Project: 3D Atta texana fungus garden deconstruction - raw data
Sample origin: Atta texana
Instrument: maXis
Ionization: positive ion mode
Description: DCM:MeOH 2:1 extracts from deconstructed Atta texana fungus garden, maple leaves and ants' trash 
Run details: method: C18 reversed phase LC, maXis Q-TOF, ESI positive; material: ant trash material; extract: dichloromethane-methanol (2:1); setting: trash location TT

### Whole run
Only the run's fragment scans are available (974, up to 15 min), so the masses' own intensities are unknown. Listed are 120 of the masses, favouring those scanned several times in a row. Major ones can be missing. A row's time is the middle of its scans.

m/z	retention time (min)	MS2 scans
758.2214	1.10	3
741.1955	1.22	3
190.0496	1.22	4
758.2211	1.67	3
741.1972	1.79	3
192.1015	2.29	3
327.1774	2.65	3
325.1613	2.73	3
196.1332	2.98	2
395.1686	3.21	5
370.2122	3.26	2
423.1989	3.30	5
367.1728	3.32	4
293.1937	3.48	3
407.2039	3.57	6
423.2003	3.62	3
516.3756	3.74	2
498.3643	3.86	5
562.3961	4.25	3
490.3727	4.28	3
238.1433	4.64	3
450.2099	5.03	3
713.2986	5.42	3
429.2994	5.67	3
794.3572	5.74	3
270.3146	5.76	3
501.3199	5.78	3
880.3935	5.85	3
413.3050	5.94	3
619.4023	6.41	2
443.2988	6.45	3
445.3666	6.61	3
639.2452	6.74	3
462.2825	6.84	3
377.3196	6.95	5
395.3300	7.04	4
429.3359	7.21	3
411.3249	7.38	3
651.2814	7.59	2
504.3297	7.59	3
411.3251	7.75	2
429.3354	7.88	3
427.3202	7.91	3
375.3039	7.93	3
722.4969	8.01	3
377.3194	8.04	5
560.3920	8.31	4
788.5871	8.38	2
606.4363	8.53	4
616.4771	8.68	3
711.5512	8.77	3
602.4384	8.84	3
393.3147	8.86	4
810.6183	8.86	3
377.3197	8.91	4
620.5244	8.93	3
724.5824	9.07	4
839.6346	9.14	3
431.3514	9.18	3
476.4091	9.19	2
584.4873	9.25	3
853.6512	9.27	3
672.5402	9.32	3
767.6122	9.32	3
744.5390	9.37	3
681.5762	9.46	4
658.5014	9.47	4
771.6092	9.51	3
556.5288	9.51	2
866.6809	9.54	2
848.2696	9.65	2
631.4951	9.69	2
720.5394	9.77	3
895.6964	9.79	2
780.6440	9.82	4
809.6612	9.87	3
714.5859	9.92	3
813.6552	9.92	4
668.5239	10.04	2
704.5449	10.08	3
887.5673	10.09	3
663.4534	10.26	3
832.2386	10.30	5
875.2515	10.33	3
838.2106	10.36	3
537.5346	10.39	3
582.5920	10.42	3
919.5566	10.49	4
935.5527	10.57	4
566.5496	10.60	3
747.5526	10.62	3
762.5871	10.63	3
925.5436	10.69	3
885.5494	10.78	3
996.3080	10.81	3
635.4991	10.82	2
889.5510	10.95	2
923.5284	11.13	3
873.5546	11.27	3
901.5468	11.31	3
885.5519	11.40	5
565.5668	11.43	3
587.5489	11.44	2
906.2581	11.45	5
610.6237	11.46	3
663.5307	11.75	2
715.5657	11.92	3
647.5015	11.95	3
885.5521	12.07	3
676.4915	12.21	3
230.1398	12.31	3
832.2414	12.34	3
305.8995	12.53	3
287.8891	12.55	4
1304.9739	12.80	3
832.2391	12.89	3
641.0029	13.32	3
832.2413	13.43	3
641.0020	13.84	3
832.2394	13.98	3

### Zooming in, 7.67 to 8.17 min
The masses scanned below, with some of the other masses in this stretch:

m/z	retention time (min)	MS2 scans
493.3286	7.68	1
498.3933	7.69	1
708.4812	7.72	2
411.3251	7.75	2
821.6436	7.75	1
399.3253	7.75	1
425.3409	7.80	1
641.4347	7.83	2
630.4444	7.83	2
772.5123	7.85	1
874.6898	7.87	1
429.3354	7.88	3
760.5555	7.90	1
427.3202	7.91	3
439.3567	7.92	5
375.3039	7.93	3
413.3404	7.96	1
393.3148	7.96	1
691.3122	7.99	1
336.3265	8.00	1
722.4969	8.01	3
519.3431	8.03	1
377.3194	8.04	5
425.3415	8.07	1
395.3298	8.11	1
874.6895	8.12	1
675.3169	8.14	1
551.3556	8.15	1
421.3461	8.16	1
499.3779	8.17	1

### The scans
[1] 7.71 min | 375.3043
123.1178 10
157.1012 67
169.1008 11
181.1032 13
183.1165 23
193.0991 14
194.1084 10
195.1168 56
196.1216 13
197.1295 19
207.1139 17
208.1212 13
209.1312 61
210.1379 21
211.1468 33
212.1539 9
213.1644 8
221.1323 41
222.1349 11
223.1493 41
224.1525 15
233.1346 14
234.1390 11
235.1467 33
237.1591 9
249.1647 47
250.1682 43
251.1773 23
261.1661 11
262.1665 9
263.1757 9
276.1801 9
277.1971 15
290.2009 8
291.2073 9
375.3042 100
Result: Ion formula probably C28H39+. This ion alone may not settle the call.

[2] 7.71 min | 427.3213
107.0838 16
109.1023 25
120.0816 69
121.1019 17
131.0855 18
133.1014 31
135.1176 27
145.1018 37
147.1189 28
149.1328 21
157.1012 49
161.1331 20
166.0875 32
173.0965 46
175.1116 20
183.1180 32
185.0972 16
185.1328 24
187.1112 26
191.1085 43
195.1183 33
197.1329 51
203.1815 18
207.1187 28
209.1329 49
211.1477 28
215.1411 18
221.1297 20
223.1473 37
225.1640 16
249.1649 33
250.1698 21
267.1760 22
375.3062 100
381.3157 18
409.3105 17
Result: Losses from the precursor: H2O to 409.3105, CH2O2 to 381.3157. Low-mass fragments fit 161.1331 C12H17+, 157.1012 C12H13+, 149.1328 C11H17+, 145.1018 C11H13+, 133.1014 C10H13+, 131.0855 C10H11+, 121.1019 C9H13+.

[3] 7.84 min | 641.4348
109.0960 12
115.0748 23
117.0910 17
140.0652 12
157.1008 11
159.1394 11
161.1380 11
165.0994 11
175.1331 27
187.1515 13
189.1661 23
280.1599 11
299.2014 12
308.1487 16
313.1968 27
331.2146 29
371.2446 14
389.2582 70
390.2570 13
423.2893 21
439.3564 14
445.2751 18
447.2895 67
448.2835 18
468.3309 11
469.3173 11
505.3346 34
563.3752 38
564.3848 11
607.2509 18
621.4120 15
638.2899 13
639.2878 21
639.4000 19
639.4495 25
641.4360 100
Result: Low-mass fragments fit 157.1008 C12H13+, 117.0910 C6H13O2+.

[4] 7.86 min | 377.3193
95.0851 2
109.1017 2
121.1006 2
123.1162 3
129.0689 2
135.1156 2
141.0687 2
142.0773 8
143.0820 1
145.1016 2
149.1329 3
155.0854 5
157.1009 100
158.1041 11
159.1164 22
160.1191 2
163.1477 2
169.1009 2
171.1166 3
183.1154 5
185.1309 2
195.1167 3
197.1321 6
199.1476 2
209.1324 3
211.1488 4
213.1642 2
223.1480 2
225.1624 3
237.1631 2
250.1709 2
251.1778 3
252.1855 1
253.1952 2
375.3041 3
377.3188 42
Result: Ion formula probably C28H41+. Confidence 0.75.
Annotated peaks: 377.3188: C28H41+ precursor; 197.1321: C15H17+; 159.1164: C12H15+; 157.1009: C12H13+; 155.0854: C12H11+

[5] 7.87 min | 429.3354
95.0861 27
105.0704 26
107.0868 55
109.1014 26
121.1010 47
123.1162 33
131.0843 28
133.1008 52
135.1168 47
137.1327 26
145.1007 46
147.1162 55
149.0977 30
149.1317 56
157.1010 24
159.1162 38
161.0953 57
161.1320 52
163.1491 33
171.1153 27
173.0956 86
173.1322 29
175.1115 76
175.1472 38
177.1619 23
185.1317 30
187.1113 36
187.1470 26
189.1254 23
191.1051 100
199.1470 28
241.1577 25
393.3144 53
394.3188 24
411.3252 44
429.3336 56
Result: Ion C28H45O3+, likely [M+H]+ of C28H44O3; structure open. Confidence 0.77. Likely class: Steroids and steroid derivatives.
Annotated peaks: 429.3336: C28H45O3+ precursor; 411.3252: C28H43O2+ loss of H2O; 393.3144: C28H41O+ loss of 2 H2O; 241.1577: C17H21O+; 199.1470: C15H19+; 187.1470: C14H19+; 187.1113: C13H15O+; 185.1317: C14H17+; 175.1472: C13H19+; 175.1115: C12H15O+; 173.1322: C13H17+; 173.0956: C12H13O+; 161.1320: C12H17+; 161.0953: C11H13O+; 159.1162: C12H15+; 157.1010: C12H13+; 149.1317: C11H17+; 147.1162: C11H15+; 145.1007: C11H13+; 137.1327: C10H17+; 135.1168: C10H15+; 133.1008: C10H13+; 123.1162: C9H15+; 121.1010: C9H13+; 109.1014: C8H13+; 105.0704: C8H9+; 95.0861: C7H11+
Structure candidates for C28H44O3 [M+H]+, most likely first: 0.30 Ergosterol peroxide, CC(C)C(C)C=CC(C)C1CCC2C1(C)CCC1C23C=CC2(CC(O)CCC12C)OO3; 0.09 CC(C)CC=CC(C)C1CCC2C1(C)CCC1C23C=CC2(CC(C)(O)CCC12C)OO3; 0.04 CC(C)C(C)C=CC(C)C1CCC2(C)C1CCC1C3(C)CCC(O)CC34C=CC12OO4; 0.57 something else

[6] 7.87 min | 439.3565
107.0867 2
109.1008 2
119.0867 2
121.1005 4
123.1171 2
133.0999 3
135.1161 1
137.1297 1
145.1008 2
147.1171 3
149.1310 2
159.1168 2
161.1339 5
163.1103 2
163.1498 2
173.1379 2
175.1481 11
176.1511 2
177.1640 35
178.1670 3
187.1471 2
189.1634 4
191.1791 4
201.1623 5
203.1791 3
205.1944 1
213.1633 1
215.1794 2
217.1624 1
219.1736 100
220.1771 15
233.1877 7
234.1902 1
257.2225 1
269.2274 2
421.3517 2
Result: Ion C30H47O2+, likely [M+H]+ of C30H46O2; structure open. Confidence 0.75. Likely class: Prenol lipids.
Annotated peaks: 219.1736: C15H23O+; 191.1791: C14H23+; 177.1640: C13H21+; 175.1481: C13H19+

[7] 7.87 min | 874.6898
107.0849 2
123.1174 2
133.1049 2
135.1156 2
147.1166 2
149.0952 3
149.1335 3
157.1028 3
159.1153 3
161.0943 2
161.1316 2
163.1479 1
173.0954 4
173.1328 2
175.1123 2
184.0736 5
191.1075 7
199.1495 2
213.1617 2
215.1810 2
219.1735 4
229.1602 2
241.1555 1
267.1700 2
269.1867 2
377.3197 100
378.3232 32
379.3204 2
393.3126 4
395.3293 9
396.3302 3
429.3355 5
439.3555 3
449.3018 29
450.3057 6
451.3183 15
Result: Ion formula probably C56H92NO6+. Confidence 0.53.
Annotated peaks: 451.3183: C30H43O3+; 429.3355: C28H45O3+; 395.3293: C28H43O+; 377.3197: C28H41+; 219.1735: C15H23O+

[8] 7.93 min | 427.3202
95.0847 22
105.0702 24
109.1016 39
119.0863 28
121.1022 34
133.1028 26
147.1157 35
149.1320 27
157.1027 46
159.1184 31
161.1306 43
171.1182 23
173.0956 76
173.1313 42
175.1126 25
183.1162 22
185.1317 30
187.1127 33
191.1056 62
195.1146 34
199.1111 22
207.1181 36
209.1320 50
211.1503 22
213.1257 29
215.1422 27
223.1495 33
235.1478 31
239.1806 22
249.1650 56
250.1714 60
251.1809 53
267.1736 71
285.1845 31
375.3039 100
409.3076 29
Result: Ion formula probably C28H43O3+. A better scan would help confirm this.

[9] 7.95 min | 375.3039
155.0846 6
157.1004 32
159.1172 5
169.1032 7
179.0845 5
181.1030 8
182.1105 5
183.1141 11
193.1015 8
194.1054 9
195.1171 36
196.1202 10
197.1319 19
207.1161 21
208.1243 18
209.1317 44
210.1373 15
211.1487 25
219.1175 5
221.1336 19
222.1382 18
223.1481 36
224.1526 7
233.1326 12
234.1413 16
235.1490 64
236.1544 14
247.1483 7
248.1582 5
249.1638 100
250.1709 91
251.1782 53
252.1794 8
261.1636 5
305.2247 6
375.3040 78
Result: Ion formula probably C28H39+. A better scan would help confirm this. Confidence 0.76.
Annotated peaks: 375.3040: C28H39+ precursor; 305.2247: C23H29+ loss of C5H10; 261.1636: C20H21+; 251.1782: C19H23+; 250.1709: C19H22+•; 249.1638: C19H21+; 247.1483: C19H19+; 235.1490: C18H19+; 234.1413: C18H18+•; 233.1326: C18H17+; 223.1481: C17H19+; 219.1175: C17H15+; 211.1487: C16H19+; 209.1317: C16H17+; 208.1243: C16H16+•; 207.1161: C16H15+; 197.1319: C15H17+; 195.1171: C15H15+; 193.1015: C15H13+; 179.0845: C14H11+; 159.1172: C12H15+; 157.1004: C12H13+; 155.0846: C12H11+

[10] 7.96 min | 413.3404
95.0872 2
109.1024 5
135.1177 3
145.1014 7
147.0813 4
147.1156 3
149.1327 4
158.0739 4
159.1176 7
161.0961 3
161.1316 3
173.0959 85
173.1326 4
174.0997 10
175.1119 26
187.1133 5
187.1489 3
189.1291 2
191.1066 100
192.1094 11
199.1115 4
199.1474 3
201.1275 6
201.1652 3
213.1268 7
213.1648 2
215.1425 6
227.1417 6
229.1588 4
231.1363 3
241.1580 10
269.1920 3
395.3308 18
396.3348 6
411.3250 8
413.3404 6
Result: Ion C28H45O2+, likely [M+H]+ of C28H44O2; structure open. Confidence 0.96. Likely class: Steroids and steroid derivatives.
Annotated peaks: 413.3404: C28H45O2+ precursor; 395.3308: C28H43O+ loss of H2O; 241.1580: C17H21O+; 229.1588: C16H21O+; 227.1417: C16H19O+; 215.1425: C15H19O+; 213.1268: C15H17O+; 201.1275: C14H17O+; 199.1115: C14H15O+; 191.1066: C12H15O2+; 175.1119: C12H15O+; 173.1326: C13H17+; 173.0959: C12H13O+; 159.1176: C12H15+; 145.1014: C11H13+
Structure candidates for C28H44O2 [M+H]+, most likely first: 0.20 CC(C)C(C)CCC(C)C1CCC2C3=C(CCC21C)C1(C)CCC(O)CC1=CC3=O (in silico); 0.80 something else

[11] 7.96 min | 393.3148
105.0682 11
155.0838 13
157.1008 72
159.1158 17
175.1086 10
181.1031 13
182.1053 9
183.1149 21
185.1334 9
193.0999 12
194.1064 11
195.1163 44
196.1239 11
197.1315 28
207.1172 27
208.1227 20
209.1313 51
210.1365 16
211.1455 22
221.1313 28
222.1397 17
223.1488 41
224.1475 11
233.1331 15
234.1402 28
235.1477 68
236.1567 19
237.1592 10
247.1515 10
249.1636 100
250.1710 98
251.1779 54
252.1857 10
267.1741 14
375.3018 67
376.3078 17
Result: Ion formula probably C28H41O+. Confidence 0.86.
Annotated peaks: 267.1741: C19H23O+; 250.1710: C19H22+•; 249.1636: C19H21+; 236.1567: C18H20+•; 235.1477: C18H19+; 234.1402: C18H18+•; 223.1488: C17H19+; 222.1397: C17H18+•; 221.1313: C17H17+; 209.1313: C16H17+; 207.1172: C16H15+; 197.1315: C15H17+; 196.1239: C15H16+•; 195.1163: C15H15+; 159.1158: C12H15+; 157.1008: C12H13+

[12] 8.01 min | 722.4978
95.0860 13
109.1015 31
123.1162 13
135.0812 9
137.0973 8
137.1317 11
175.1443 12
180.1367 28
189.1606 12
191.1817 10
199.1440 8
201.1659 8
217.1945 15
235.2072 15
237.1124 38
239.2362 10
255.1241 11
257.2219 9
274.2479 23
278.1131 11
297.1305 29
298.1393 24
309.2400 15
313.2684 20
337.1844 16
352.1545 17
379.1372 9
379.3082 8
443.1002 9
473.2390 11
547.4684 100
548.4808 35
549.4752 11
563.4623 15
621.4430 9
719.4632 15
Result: Ion formula probably C37H73NO10P+. A better scan would help confirm this.

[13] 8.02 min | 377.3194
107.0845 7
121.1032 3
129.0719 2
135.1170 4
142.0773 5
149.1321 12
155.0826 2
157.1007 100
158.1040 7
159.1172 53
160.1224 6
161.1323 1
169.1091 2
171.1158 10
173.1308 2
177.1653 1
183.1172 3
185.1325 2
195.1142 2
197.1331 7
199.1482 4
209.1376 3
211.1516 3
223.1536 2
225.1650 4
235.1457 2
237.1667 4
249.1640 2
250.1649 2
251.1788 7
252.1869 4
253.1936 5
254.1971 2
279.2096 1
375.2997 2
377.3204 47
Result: Ion formula probably C28H41+. Confidence 0.75.
Annotated peaks: 377.3204: C28H41+ precursor; 253.1936: C19H25+; 251.1788: C19H23+; 199.1482: C15H19+; 197.1331: C15H17+; 171.1158: C13H15+; 159.1172: C12H15+; 157.1007: C12H13+; 149.1321: C11H17+; 135.1170: C10H15+; 107.0845: C8H11+

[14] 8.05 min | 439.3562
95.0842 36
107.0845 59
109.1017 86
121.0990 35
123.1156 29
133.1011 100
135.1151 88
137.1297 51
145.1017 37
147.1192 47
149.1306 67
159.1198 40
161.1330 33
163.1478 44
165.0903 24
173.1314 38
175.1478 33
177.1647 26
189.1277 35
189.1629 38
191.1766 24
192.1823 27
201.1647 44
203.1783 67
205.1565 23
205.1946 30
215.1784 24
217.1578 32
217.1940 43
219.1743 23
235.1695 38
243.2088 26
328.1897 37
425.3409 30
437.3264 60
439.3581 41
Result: Composition C30H47O2+; not identified further. Confidence 1.00.
Annotated peaks: 439.3581: C30H47O2+ precursor; 425.3409: C29H45O2+ loss of CH2; 235.1695: C15H23O2+; 219.1743: C15H23O+; 217.1940: C16H25+; 217.1578: C15H21O+; 215.1784: C16H23+; 205.1946: C15H25+; 203.1783: C15H23+; 189.1629: C14H21+; 189.1277: C13H17O+; 175.1478: C13H19+; 173.1314: C13H17+; 165.0903: C10H13O2+; 163.1478: C12H19+; 161.1330: C12H17+; 145.1017: C11H13+; 133.1011: C10H13+; 109.1017: C8H13+; 107.0845: C8H11+

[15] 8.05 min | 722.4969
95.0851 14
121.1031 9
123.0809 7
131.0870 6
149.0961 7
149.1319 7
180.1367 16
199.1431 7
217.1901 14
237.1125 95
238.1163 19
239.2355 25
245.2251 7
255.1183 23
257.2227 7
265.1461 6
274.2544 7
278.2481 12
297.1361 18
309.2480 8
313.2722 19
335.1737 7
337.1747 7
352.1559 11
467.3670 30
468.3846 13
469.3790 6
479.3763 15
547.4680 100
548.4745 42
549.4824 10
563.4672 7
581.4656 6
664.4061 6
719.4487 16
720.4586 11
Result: Ion formula probably C37H73NO10P+. A better scan would help confirm this.

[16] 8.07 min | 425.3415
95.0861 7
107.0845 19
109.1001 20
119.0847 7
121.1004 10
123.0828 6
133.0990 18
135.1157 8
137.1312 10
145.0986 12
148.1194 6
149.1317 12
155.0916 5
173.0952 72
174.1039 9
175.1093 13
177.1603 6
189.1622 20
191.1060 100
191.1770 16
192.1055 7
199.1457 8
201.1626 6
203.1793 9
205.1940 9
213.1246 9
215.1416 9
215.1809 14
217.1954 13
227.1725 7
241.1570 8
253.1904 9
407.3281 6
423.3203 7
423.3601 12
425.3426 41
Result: Composition C29H45O2+; not identified further. A better scan would help confirm this. Confidence 0.97.
Annotated peaks: 425.3426: C29H45O2+ precursor; 217.1954: C16H25+; 205.1940: C15H25+; 203.1793: C15H23+; 201.1626: C15H21+; 191.1060: C12H15O2+; 173.0952: C12H13O+; 149.1317: C11H17+; 121.1004: C9H13+; 119.0847: C9H11+; 107.0845: C8H11+; 95.0861: C7H11+

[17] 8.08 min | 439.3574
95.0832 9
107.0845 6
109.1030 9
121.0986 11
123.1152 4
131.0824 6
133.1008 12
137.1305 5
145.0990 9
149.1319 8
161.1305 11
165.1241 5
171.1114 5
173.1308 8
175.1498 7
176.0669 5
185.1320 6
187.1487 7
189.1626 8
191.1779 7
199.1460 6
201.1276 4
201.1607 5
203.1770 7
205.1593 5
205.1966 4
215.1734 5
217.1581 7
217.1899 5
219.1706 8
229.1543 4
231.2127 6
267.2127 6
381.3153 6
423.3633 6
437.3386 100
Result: Composition C30H47O2+; not identified further.

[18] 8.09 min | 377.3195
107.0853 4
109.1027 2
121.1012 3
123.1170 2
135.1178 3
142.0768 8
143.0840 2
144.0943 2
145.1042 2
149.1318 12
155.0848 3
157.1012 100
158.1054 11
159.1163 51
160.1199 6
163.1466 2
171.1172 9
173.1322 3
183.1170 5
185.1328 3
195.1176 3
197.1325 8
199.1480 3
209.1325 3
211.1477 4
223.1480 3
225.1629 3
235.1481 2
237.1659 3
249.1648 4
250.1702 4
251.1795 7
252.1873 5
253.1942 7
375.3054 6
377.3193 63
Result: Ion formula probably C28H41+. Confidence 0.75.
Annotated peaks: 377.3193: C28H41+ precursor; 253.1942: C19H25+; 251.1795: C19H23+; 211.1477: C16H19+; 197.1325: C15H17+; 183.1170: C14H15+; 171.1172: C13H15+; 159.1163: C12H15+; 157.1012: C12H13+; 149.1318: C11H17+; 107.0853: C8H11+

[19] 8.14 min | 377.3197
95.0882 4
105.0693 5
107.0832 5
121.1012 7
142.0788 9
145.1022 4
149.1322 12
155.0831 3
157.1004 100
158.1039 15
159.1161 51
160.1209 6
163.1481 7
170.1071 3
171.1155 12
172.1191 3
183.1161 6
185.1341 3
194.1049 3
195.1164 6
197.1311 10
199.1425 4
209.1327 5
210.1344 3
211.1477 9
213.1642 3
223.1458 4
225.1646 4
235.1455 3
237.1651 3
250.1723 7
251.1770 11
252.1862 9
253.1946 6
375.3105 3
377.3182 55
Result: Ion formula probably C28H41+. Confidence 0.75.
Annotated peaks: 377.3182: C28H41+ precursor; 253.1946: C19H25+; 211.1477: C16H19+; 209.1327: C16H17+; 195.1164: C15H15+; 183.1161: C14H15+; 163.1481: C12H19+; 159.1161: C12H15+; 157.1004: C12H13+; 149.1322: C11H17+; 121.1012: C9H13+; 105.0693: C8H9+

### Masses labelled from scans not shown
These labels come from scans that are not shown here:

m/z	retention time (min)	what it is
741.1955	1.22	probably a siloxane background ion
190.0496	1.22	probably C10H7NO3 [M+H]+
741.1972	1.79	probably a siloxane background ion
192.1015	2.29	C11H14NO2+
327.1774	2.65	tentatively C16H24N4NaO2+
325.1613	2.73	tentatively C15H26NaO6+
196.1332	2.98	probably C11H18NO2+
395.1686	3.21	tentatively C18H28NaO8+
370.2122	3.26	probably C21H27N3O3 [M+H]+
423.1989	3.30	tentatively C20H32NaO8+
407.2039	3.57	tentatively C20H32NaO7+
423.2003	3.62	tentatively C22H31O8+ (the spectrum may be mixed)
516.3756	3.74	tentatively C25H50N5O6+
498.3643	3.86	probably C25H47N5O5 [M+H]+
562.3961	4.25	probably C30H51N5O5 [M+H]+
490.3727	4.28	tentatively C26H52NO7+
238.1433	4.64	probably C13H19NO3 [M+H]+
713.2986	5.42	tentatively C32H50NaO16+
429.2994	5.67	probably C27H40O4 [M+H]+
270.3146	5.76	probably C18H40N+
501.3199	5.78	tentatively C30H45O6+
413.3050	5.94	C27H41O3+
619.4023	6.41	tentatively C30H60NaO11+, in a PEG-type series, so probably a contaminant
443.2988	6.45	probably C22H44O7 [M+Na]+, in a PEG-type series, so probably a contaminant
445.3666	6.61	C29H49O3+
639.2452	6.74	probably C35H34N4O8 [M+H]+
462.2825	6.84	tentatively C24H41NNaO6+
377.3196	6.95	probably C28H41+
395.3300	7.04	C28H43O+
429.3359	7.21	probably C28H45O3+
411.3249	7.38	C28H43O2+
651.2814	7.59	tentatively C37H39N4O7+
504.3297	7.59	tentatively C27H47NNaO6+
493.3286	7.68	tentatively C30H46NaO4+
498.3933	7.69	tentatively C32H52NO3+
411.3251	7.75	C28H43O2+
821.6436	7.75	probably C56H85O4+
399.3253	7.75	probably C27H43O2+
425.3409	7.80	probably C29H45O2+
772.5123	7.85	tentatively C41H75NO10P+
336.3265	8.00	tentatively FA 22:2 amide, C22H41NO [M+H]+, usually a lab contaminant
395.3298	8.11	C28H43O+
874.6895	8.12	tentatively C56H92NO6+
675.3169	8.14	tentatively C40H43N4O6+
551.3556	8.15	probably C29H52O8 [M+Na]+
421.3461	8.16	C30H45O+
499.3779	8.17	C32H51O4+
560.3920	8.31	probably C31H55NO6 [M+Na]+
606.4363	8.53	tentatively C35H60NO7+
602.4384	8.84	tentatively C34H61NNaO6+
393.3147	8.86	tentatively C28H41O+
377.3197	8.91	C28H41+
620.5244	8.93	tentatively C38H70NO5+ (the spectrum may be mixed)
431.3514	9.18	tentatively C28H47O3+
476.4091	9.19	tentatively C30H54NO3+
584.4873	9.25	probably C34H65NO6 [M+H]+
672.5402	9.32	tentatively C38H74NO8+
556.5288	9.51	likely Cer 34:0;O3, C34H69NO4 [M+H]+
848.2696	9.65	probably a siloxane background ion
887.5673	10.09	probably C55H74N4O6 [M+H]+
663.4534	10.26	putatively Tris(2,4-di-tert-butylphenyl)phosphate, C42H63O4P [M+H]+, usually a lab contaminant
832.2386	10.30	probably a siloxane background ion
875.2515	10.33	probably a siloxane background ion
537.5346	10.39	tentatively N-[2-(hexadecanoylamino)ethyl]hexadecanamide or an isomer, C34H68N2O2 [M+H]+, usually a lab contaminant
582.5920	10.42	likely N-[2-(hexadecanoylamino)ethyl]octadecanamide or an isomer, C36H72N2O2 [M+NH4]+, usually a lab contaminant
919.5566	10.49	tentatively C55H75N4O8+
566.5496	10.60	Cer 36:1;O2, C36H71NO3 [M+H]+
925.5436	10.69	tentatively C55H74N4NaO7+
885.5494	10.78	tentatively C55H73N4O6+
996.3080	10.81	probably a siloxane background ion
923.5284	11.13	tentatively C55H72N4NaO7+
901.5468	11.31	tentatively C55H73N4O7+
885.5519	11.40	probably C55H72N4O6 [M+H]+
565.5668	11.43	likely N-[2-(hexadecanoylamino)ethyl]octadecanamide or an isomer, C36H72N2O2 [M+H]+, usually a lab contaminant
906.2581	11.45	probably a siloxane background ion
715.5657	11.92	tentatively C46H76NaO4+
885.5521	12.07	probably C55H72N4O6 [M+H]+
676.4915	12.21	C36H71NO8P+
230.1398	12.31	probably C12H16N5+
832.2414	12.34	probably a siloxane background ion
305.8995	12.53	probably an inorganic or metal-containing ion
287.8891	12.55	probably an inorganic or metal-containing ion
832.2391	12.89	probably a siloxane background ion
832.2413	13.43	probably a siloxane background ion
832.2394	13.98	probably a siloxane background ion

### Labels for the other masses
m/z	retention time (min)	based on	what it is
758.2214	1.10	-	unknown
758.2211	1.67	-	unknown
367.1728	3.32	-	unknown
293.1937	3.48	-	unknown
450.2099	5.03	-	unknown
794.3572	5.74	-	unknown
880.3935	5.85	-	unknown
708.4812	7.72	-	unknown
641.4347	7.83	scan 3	unknown
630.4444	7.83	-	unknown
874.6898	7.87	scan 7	tentatively C56H92NO6+
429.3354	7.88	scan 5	probably C28H44O3 [M+H]+
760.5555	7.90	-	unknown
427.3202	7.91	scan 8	tentatively C28H43O3+
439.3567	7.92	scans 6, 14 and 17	probably C30H46O2 [M+H]+
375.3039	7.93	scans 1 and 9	tentatively C28H39+
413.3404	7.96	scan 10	probably C28H44O2 [M+H]+
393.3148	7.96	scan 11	tentatively C28H41O+
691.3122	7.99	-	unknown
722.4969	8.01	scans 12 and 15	tentatively C37H73NO10P+
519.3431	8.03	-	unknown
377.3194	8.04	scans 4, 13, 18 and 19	tentatively C28H41+
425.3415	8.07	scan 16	probably C29H45O2+
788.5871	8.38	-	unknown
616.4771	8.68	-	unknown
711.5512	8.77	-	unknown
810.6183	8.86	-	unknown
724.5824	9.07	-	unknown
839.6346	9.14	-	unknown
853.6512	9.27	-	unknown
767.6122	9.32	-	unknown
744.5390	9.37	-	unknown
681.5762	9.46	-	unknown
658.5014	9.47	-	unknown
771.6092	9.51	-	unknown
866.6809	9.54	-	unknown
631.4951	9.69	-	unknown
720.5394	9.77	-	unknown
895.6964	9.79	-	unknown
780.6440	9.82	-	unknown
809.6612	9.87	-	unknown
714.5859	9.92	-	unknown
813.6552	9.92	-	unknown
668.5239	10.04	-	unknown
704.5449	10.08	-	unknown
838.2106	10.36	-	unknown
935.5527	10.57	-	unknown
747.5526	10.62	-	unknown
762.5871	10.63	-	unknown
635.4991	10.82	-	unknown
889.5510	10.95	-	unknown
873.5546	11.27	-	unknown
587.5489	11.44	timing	probably [M+Na]+ of the molecule that gives 565.5668 (likely N-[2-(hexadecanoylamino)ethyl]octadecanamide or an isomer), usually a lab contaminant
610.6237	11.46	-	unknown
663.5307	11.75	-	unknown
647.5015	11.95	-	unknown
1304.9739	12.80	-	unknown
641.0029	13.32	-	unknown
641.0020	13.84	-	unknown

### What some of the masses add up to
- At 11.43 min, 2 masses probably come from one molecule, likely N-[2-(hexadecanoylamino)ethyl]octadecanamide or an isomer (C36H72N2O2), usually a lab contaminant: 565.5668 [M+H]+ and 587.5489 [M+Na]+.